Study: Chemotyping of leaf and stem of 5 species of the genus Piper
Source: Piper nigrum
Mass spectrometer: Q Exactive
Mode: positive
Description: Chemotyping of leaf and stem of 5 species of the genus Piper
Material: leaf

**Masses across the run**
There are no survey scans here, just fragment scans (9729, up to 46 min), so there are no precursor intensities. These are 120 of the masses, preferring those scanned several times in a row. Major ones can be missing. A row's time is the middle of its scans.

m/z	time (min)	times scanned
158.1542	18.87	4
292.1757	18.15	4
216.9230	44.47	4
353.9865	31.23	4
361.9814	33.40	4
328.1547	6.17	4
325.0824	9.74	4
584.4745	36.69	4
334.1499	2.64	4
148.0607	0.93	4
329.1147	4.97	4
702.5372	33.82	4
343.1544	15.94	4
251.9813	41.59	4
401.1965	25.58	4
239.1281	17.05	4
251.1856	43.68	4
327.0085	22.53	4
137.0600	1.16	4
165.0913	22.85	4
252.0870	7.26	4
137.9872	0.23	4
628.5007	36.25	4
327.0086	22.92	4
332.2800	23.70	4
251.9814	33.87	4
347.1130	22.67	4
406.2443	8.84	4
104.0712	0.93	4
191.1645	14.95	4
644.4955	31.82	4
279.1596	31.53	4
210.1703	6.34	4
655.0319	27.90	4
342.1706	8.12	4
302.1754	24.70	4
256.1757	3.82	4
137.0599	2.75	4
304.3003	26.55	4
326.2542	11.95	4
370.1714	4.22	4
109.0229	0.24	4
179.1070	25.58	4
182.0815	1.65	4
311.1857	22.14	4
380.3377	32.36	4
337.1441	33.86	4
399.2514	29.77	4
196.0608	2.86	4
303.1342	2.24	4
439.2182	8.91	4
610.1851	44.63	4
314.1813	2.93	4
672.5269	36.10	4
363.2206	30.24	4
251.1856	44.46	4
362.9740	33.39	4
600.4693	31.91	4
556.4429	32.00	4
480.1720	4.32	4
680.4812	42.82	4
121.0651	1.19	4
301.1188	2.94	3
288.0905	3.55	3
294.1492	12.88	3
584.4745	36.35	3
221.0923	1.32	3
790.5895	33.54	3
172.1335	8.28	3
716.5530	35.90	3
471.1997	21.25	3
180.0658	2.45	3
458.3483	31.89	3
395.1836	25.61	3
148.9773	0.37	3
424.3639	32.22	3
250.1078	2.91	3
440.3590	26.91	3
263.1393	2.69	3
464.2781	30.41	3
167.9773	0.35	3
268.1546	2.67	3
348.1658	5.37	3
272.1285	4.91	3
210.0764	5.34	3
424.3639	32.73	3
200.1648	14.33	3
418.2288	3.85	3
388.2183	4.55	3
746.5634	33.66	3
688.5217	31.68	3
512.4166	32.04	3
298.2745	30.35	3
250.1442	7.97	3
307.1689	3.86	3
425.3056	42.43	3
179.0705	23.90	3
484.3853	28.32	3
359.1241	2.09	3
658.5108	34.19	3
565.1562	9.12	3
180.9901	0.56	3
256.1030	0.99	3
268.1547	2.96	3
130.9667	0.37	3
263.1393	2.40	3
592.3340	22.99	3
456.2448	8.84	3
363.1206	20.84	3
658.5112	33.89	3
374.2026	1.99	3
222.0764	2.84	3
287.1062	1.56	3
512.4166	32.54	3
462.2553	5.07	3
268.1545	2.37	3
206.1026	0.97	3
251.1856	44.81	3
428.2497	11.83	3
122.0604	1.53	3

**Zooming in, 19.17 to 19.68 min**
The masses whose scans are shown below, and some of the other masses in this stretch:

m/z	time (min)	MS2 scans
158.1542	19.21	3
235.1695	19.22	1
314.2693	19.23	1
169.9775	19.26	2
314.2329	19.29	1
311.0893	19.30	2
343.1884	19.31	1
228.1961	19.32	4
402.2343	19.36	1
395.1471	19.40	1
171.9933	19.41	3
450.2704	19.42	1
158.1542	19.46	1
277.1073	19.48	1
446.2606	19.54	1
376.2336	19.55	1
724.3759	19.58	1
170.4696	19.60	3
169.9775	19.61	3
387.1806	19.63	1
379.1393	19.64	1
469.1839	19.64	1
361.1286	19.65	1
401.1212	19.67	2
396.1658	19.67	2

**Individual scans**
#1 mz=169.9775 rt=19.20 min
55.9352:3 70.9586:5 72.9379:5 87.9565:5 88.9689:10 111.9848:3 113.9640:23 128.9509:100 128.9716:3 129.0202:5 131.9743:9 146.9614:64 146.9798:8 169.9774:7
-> Likely inorganic or metal-containing ion.

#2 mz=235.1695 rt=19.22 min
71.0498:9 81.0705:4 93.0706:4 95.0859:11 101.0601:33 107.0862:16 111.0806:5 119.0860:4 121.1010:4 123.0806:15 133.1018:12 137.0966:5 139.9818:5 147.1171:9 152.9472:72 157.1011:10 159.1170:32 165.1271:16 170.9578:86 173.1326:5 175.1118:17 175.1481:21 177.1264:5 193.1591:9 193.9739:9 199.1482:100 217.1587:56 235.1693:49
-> Ion C15H23O2+, likely [M+H]+ of C15H22O2; structure open.
Peaks:
  235.1693 precursor
  217.1587 C15H21O+ (H2O lost)
  199.1482 C15H19+ (2 H2O lost)
  193.1591 C13H21O+ (C2H2O lost)
  175.1481 C13H19+ (C2H4O2 lost)
  175.1118 C12H15O+ (C3H8O lost)
  173.1326 C13H17+ (C2H6O2 lost)
  165.1271 C11H17O+ (C4H6O lost)
  159.1170 C12H15+ (C3H8O2 lost)
  157.1011 C12H13+
  147.1171 C11H15+ (C4H8O2 lost)
  137.0966 C9H13O+ (C6H10O lost)
  133.1018 C10H13+
  123.0806 C8H11O+
  121.1010 C9H13+
  119.0860 C9H11+
  111.0806 C7H11O+
  107.0862 C8H11+
  101.0601 C5H9O2+
  95.0859 C7H11+
  81.0705 C6H9+
  71.0498 C4H7O+

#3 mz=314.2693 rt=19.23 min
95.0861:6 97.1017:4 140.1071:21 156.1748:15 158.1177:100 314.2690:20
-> Ion formula C18H36NO3+; adduct and structure open.
Peaks:
  314.2690 precursor
  158.1177 C8H16NO2+
  156.1748 C10H22N+
  140.1071 C8H14NO+
  97.1017 C7H13+
  95.0861 C7H11+

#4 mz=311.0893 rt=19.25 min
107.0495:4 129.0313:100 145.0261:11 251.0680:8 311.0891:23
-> Tentative composition C16H16NaO5+.
Peaks:
  311.0891 precursor
  251.0680 C14H12NaO3+ (C2H4O2 lost)
  145.0261 C7H6NaO2+
  129.0313 C7H6NaO+
  107.0495 C7H7O+
Structure candidates for C16H16O5 [M+Na]+, most likely first:
  CC(=O)OC1C=CC=C(COC(=O)c2ccccc2)C1O (0.13)
  CC(=O)OC1C=CC=CC1(O)COC(=O)c1ccccc1 (0.08)
  something else (0.79)

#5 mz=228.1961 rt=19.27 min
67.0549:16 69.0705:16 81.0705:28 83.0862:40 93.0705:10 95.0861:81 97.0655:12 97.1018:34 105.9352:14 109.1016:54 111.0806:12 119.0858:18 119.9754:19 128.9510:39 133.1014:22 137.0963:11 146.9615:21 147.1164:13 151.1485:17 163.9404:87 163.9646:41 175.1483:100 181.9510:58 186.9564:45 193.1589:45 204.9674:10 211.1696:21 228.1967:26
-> Ion formula C13H26NO2+; adduct and structure open.
Peaks:
  228.1967 precursor
  211.1696 C13H23O2+ (NH3 lost)
  193.1589 C13H21O+ (H2O + NH3 lost)
  175.1483 C13H19+ (2 H2O + NH3 lost)
  151.1485 C11H19+ (C2H7NO2 lost)
  147.1164 C11H15+
  133.1014 C10H13+
  119.0858 C9H11+
  111.0806 C7H11O+
  109.1016 C8H13+
  97.1018 C7H13+
  97.0655 C6H9O+
  95.0861 C7H11+
  93.0705 C7H9+
  83.0862 C6H11+
  81.0705 C6H9+
  69.0705 C5H9+
  67.0549 C5H7+

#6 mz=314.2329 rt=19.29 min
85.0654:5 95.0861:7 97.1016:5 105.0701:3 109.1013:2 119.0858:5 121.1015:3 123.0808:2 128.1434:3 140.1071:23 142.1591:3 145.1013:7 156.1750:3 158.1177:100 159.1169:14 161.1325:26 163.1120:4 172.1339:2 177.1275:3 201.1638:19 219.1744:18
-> Tentative composition C17H32NO4+.
Peaks:
  219.1744 C15H23O+
  201.1638 C15H21+
  161.1325 C12H17+
  159.1169 C12H15+
  158.1177 C8H16NO2+
  145.1013 C11H13+
  140.1071 C8H14NO+
  119.0858 C9H11+
  97.1016 C7H13+
  95.0861 C7H11+
  85.0654 C5H9O+

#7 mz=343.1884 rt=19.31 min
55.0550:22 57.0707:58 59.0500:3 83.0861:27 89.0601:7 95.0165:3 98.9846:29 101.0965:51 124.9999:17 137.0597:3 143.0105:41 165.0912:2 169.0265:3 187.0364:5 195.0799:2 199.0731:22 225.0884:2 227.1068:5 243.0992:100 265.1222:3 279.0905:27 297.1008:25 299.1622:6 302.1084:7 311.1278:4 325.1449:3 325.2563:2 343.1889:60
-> Ion C14H32O7P+, likely [M+H]+ of C14H31O7P; structure open. Likely class: Organic phosphoric acids and derivatives.
Peaks:
  343.1889 precursor
  299.1622 C12H28O6P+ (C2H4O lost)
  243.0992 C8H20O6P+
  199.0731 C6H16O5P+
  187.0364 C4H12O6P+
  143.0105 C2H8O5P+
  124.9999 C2H6O4P+
  101.0965 C6H13O+
  98.9846 H4O4P+
  89.0601 C4H9O2+
  83.0861 C6H11+
  57.0707 C4H9+
  55.0550 C4H7+

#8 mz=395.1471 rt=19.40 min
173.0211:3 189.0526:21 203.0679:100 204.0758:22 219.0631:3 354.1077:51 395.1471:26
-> Tentative composition C21H24NaO6+.
Peaks:
  395.1471 precursor
  354.1077 C18H19NaO6+•
  204.0758 C10H13NaO3+•
  203.0679 C10H12NaO3+
  189.0526 C9H10NaO3+

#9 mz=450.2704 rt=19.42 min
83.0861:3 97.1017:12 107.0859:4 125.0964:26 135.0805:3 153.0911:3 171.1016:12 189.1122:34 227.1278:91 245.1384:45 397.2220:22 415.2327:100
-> Tentative composition C21H40NO9+.
Peaks:
  415.2327 C21H35O8+ (H2O + NH3 lost)
  397.2220 C21H33O7+ (2 H2O + NH3 lost)
  245.1384 C12H21O5+
  227.1278 C12H19O4+
  189.1122 C9H17O4+
  171.1016 C9H15O3+
  125.0964 C8H13O+
  97.1017 C7H13+

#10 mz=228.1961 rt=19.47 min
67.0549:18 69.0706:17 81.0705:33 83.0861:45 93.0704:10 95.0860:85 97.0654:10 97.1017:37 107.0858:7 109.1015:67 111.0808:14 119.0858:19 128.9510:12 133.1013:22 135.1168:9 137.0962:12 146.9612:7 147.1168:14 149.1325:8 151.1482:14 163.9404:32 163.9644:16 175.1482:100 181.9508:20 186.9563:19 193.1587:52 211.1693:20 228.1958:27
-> Ion formula C13H26NO2+; adduct and structure open. Likely class: Fatty Acyls.
Peaks:
  228.1958 precursor
  211.1693 C13H23O2+ (NH3 lost)
  193.1587 C13H21O+ (H2O + NH3 lost)
  175.1482 C13H19+ (2 H2O + NH3 lost)
  151.1482 C11H19+ (C2H7NO2 lost)
  149.1325 C11H17+
  147.1168 C11H15+
  135.1168 C10H15+
  133.1013 C10H13+
  119.0858 C9H11+
  111.0808 C7H11O+
  109.1015 C8H13+
  107.0858 C8H11+
  97.1017 C7H13+
  97.0654 C6H9O+
  95.0860 C7H11+
  93.0704 C7H9+
  83.0861 C6H11+
  81.0705 C6H9+
  69.0706 C5H9+
  67.0549 C5H7+

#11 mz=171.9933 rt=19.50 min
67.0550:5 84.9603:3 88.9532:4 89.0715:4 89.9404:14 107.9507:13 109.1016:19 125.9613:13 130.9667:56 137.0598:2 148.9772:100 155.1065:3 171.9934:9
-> Probably not a sample metabolite as such: iron adduct ion, FeC4H8N2O2+.

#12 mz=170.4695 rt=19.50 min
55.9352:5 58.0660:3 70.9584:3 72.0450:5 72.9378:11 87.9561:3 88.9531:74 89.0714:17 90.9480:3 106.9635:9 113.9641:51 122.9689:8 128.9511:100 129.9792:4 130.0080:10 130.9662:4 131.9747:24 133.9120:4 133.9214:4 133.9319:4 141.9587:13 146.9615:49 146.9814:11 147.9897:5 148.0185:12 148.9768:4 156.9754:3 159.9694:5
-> Likely inorganic or metal-containing ion.

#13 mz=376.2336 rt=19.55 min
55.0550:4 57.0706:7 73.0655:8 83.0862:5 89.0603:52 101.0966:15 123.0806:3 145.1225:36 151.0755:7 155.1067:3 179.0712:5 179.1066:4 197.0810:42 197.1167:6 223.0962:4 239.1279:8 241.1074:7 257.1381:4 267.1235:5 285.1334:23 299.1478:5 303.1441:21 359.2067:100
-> Ion C18H34NO7+, likely [M+NH4]+ of C18H30O7; structure open.
Peaks:
  359.2067 C18H31O7+ (NH3 lost)
  303.1441 C14H23O7+ (C4H11N lost)
  197.1167 C11H17O3+
  197.0810 C10H13O4+
  179.0712 C10H11O3+
  151.0755 C9H11O2+
  145.1225 C8H17O2+
  101.0966 C6H13O+
  89.0603 C4H9O2+
  83.0862 C6H11+
  73.0655 C4H9O+
  57.0706 C4H9+

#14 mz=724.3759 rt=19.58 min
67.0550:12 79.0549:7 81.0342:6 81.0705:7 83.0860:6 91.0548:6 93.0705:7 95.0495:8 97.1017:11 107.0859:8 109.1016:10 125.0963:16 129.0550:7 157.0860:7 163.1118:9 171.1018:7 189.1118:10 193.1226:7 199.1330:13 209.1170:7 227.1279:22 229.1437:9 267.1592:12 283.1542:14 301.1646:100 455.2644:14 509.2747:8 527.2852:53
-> Ion C33H58NO16+, likely [M+NH4]+ of C33H54O16; structure open.
Peaks:
  527.2852 C27H43O10+
  455.2644 C24H39O8+
  301.1646 C15H25O6+
  283.1542 C15H23O5+
  267.1592 C15H23O4+
  229.1437 C12H21O4+
  227.1279 C12H19O4+
  209.1170 C12H17O3+
  199.1330 C11H19O3+
  193.1226 C12H17O2+
  189.1118 C9H17O4+
  171.1018 C9H15O3+
  163.1118 C11H15O+
  157.0860 C8H13O3+
  129.0550 C6H9O3+
  125.0963 C8H13O+
  109.1016 C8H13+
  107.0859 C8H11+
  97.1017 C7H13+
  95.0495 C6H7O+
  93.0705 C7H9+
  91.0548 C7H7+
  83.0860 C6H11+
  81.0705 C6H9+
  81.0342 C5H5O+
  79.0549 C6H7+
  67.0550 C5H7+

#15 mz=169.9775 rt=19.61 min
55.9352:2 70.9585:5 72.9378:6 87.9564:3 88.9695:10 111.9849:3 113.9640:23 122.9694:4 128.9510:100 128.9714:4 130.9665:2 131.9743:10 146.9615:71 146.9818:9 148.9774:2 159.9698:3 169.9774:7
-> Likely inorganic or metal-containing ion.

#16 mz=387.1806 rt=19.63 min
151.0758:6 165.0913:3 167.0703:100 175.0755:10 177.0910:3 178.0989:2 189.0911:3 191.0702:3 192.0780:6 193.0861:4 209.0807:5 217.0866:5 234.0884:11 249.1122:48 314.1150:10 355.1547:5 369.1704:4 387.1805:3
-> Ion formula C22H27O6+; adduct and structure open.
Peaks:
  387.1805 precursor
  355.1547 C21H23O5+ (CH4O lost)
  249.1122 C14H17O4+
  234.0884 C13H14O4+•
  217.0866 C13H13O3+
  209.0807 C11H13O4+
  175.0755 C11H11O2+
  167.0703 C9H11O3+
  151.0758 C9H11O2+

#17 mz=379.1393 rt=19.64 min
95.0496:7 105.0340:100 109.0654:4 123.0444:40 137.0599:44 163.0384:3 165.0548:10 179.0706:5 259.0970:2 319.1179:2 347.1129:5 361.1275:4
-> Tentatively cleistenediol C, COC1C=CC(OC(C)=O)C(OC(C)=O)C1(O)COC(=O)c1ccccc1 or a related isomer (C19H22O8, [M+H]+). Likely class: Benzene and substituted derivatives.
Peaks:
  347.1129 C18H19O7+ (CH4O lost)
  179.0706 C10H11O3+
  165.0548 C9H9O3+
  137.0599 C8H9O2+
  123.0444 C7H7O2+
  109.0654 C7H9O+
  105.0340 C7H5O+
  95.0496 C6H7O+
Structure candidates for C19H22O8 [M+H]+, most likely first:
  cleistenediol C, COC1C=CC(OC(C)=O)C(OC(C)=O)C1(O)COC(=O)c1ccccc1 (0.16)
  COC1OC2(CCC2OC(=O)c2ccccc2)C(OC(C)=O)C1OC(C)=O (0.12)
  COC1OC2(CC2COC(=O)c2ccccc2)C(OC(C)=O)C1OC(C)=O (0.06)
  C=C1OC(OC)C(COC(C)=O)C(OC(C)=O)C1OC(=O)c1ccccc1 (0.05)
  something else (0.61)

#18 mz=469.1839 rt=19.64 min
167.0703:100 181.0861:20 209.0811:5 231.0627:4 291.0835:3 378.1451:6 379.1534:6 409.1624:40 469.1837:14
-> Ion C24H30NaO8+, likely [M+Na]+ of C24H30O8; structure open.
Peaks:
  469.1837 precursor
  409.1624 C22H26NaO6+ (C2H4O2 lost)
  379.1534 C21H24NaO5+ (C3H6O3 lost)
  209.0811 C11H13O4+
  181.0861 C10H13O3+
  167.0703 C9H11O3+
Structure candidates for C24H30O8 [M+Na]+, most likely first:
  CC=Cc1cc(OC)c(OC(C)C(OC(C)=O)c2cc(OC)c(O)c(OC)c2)c(OC)c1 (0.16)
  something else (0.84)

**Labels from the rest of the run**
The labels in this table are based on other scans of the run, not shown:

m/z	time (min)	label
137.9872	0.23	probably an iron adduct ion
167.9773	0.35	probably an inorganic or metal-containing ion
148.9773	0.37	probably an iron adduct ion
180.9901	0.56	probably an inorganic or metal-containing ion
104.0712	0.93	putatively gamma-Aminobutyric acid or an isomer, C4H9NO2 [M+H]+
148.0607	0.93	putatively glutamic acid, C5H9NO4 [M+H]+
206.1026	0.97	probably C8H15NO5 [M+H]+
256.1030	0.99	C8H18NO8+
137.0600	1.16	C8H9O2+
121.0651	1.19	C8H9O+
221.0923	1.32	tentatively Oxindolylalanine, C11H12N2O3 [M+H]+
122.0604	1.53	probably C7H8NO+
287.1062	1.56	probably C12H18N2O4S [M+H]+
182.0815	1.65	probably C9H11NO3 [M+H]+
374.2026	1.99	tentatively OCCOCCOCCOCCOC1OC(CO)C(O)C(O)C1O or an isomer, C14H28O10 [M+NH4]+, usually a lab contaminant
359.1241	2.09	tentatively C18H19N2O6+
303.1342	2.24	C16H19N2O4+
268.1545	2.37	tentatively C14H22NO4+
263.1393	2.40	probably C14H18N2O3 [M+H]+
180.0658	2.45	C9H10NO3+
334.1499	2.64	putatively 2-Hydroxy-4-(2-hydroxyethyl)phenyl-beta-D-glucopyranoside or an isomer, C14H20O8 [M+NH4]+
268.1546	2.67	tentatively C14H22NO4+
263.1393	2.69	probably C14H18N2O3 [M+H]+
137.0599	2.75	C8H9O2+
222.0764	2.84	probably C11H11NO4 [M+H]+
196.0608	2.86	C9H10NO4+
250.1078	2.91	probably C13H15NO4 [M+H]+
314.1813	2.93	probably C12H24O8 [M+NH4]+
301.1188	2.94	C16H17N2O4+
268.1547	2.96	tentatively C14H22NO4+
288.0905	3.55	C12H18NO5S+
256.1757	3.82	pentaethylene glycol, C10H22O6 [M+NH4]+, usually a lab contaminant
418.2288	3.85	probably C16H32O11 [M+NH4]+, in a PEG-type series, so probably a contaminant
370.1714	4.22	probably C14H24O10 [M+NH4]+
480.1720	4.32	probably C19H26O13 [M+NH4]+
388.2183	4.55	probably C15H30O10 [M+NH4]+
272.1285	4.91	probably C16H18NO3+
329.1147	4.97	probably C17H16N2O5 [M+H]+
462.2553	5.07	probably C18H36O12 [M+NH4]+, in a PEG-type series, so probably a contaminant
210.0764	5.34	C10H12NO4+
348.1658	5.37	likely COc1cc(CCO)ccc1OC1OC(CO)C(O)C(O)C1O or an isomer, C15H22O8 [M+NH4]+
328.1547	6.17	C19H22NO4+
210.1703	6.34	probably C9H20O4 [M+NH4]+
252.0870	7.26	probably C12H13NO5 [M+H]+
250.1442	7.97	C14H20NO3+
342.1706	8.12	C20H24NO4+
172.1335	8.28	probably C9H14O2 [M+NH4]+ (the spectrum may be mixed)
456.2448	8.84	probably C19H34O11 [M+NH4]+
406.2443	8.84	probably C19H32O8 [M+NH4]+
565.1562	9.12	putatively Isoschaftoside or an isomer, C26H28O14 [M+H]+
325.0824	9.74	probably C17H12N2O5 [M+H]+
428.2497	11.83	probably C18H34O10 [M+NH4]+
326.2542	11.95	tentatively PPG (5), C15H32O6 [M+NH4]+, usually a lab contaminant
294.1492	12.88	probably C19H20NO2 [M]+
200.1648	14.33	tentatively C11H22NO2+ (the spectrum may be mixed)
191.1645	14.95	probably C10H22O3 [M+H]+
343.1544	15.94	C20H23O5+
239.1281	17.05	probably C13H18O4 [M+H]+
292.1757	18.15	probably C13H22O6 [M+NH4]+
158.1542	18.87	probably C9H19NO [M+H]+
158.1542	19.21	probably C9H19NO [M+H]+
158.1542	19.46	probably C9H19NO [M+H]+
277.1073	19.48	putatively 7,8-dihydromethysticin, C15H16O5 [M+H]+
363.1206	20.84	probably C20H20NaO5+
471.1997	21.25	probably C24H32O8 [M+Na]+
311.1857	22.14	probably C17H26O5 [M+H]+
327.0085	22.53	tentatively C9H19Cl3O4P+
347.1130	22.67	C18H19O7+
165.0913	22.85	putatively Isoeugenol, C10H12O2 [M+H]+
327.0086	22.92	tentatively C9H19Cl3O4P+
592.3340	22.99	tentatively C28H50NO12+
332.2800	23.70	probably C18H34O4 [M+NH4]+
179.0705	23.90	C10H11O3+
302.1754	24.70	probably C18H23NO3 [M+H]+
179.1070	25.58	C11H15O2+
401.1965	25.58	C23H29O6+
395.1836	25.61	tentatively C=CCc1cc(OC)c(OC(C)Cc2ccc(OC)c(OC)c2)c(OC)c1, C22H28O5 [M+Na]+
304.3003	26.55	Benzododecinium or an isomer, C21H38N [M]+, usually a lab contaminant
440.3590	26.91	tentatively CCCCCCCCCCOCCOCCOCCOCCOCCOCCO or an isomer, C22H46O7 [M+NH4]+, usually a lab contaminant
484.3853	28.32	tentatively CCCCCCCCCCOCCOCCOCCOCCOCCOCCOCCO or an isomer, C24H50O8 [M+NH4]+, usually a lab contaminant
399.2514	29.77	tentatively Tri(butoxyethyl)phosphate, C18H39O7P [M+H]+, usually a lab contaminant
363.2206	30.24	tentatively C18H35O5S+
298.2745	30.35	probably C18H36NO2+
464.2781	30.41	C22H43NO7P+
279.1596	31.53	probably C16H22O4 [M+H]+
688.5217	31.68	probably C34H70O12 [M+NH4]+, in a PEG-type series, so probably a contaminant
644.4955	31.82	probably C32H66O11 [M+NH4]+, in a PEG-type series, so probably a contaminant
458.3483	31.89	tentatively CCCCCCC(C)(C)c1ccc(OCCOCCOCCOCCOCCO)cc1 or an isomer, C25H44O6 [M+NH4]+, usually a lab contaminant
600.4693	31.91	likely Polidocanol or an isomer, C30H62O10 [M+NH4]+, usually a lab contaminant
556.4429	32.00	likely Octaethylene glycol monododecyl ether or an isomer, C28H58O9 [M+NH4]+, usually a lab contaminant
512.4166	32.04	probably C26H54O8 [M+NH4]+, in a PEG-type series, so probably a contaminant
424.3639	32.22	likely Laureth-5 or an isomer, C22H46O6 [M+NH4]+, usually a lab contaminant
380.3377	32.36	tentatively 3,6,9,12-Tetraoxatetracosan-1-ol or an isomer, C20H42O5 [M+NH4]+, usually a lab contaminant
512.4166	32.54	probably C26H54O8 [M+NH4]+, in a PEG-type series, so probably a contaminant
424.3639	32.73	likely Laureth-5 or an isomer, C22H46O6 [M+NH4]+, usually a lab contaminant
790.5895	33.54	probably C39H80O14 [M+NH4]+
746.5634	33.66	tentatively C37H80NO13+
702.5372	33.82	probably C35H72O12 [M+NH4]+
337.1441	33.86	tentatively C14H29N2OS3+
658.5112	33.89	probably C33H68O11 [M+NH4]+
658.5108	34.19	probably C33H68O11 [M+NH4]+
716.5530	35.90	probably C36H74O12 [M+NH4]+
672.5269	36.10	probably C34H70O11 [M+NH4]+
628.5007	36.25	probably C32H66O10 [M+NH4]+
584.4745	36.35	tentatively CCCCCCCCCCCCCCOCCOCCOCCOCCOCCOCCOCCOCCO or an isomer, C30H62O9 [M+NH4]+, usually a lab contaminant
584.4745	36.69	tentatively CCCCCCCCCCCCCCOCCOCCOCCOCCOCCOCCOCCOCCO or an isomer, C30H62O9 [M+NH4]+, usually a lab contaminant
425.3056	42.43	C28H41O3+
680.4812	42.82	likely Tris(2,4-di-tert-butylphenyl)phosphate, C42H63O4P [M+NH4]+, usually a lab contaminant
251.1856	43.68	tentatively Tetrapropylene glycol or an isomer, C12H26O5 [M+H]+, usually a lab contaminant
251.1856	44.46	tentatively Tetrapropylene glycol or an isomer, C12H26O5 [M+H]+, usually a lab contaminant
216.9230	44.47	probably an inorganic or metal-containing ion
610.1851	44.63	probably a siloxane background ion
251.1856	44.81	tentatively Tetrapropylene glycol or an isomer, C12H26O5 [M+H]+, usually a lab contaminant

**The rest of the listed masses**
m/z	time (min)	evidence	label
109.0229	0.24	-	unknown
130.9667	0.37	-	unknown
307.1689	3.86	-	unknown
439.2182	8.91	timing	probably [M+H]+ of the molecule that gives 456.2448 (C19H34O11)
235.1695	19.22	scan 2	probably C15H22O2 [M+H]+
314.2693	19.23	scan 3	C18H36NO3+
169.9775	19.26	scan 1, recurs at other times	probably an inorganic or metal-containing ion (perhaps background, or a peak's tail)
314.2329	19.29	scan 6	tentatively C17H32NO4+
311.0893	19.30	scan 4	tentatively C16H16NaO5+
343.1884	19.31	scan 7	probably C14H31O7P [M+H]+
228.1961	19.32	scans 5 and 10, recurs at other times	C13H26NO2+ (perhaps background, or a peak's tail)
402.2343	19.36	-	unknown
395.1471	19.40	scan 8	tentatively C21H24NaO6+
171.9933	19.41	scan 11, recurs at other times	probably an iron adduct ion (perhaps background, or a peak's tail)
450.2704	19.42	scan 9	tentatively C21H40NO9+
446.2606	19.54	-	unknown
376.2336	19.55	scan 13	probably C18H30O7 [M+NH4]+
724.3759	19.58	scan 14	probably C33H54O16 [M+NH4]+
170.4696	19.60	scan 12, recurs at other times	probably an inorganic or metal-containing ion (perhaps background, or a peak's tail)
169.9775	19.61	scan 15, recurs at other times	probably an inorganic or metal-containing ion (perhaps background, or a peak's tail)
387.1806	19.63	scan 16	C22H27O6+
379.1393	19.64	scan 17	tentatively cleistenediol C or an isomer, C19H22O8 [M+H]+
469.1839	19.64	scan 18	probably C24H30O8 [M+Na]+
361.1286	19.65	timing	probably [M+H-H2O]+ of the molecule that gives 379.1393 (tentatively cleistenediol C or an isomer)
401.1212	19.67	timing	probably [M+Na]+ of the molecule that gives 379.1393 (tentatively cleistenediol C or an isomer)
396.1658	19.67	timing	probably [M+NH4]+ of the molecule that gives 379.1393 (tentatively cleistenediol C or an isomer)
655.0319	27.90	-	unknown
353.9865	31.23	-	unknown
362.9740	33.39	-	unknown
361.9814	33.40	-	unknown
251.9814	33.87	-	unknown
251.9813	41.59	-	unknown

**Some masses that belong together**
- At 8.84 min, 2 masses probably come from one molecule, C19H34O11: 456.2448 [M+NH4]+ and 439.2182 [M+H]+.
- At 19.64 min, 4 masses probably come from one molecule, tentatively cleistenediol C or an isomer (C19H22O8): 379.1393 [M+H]+, 401.1212 [M+Na]+, 396.1658 [M+NH4]+ and 361.1286 [M+H-H2O]+.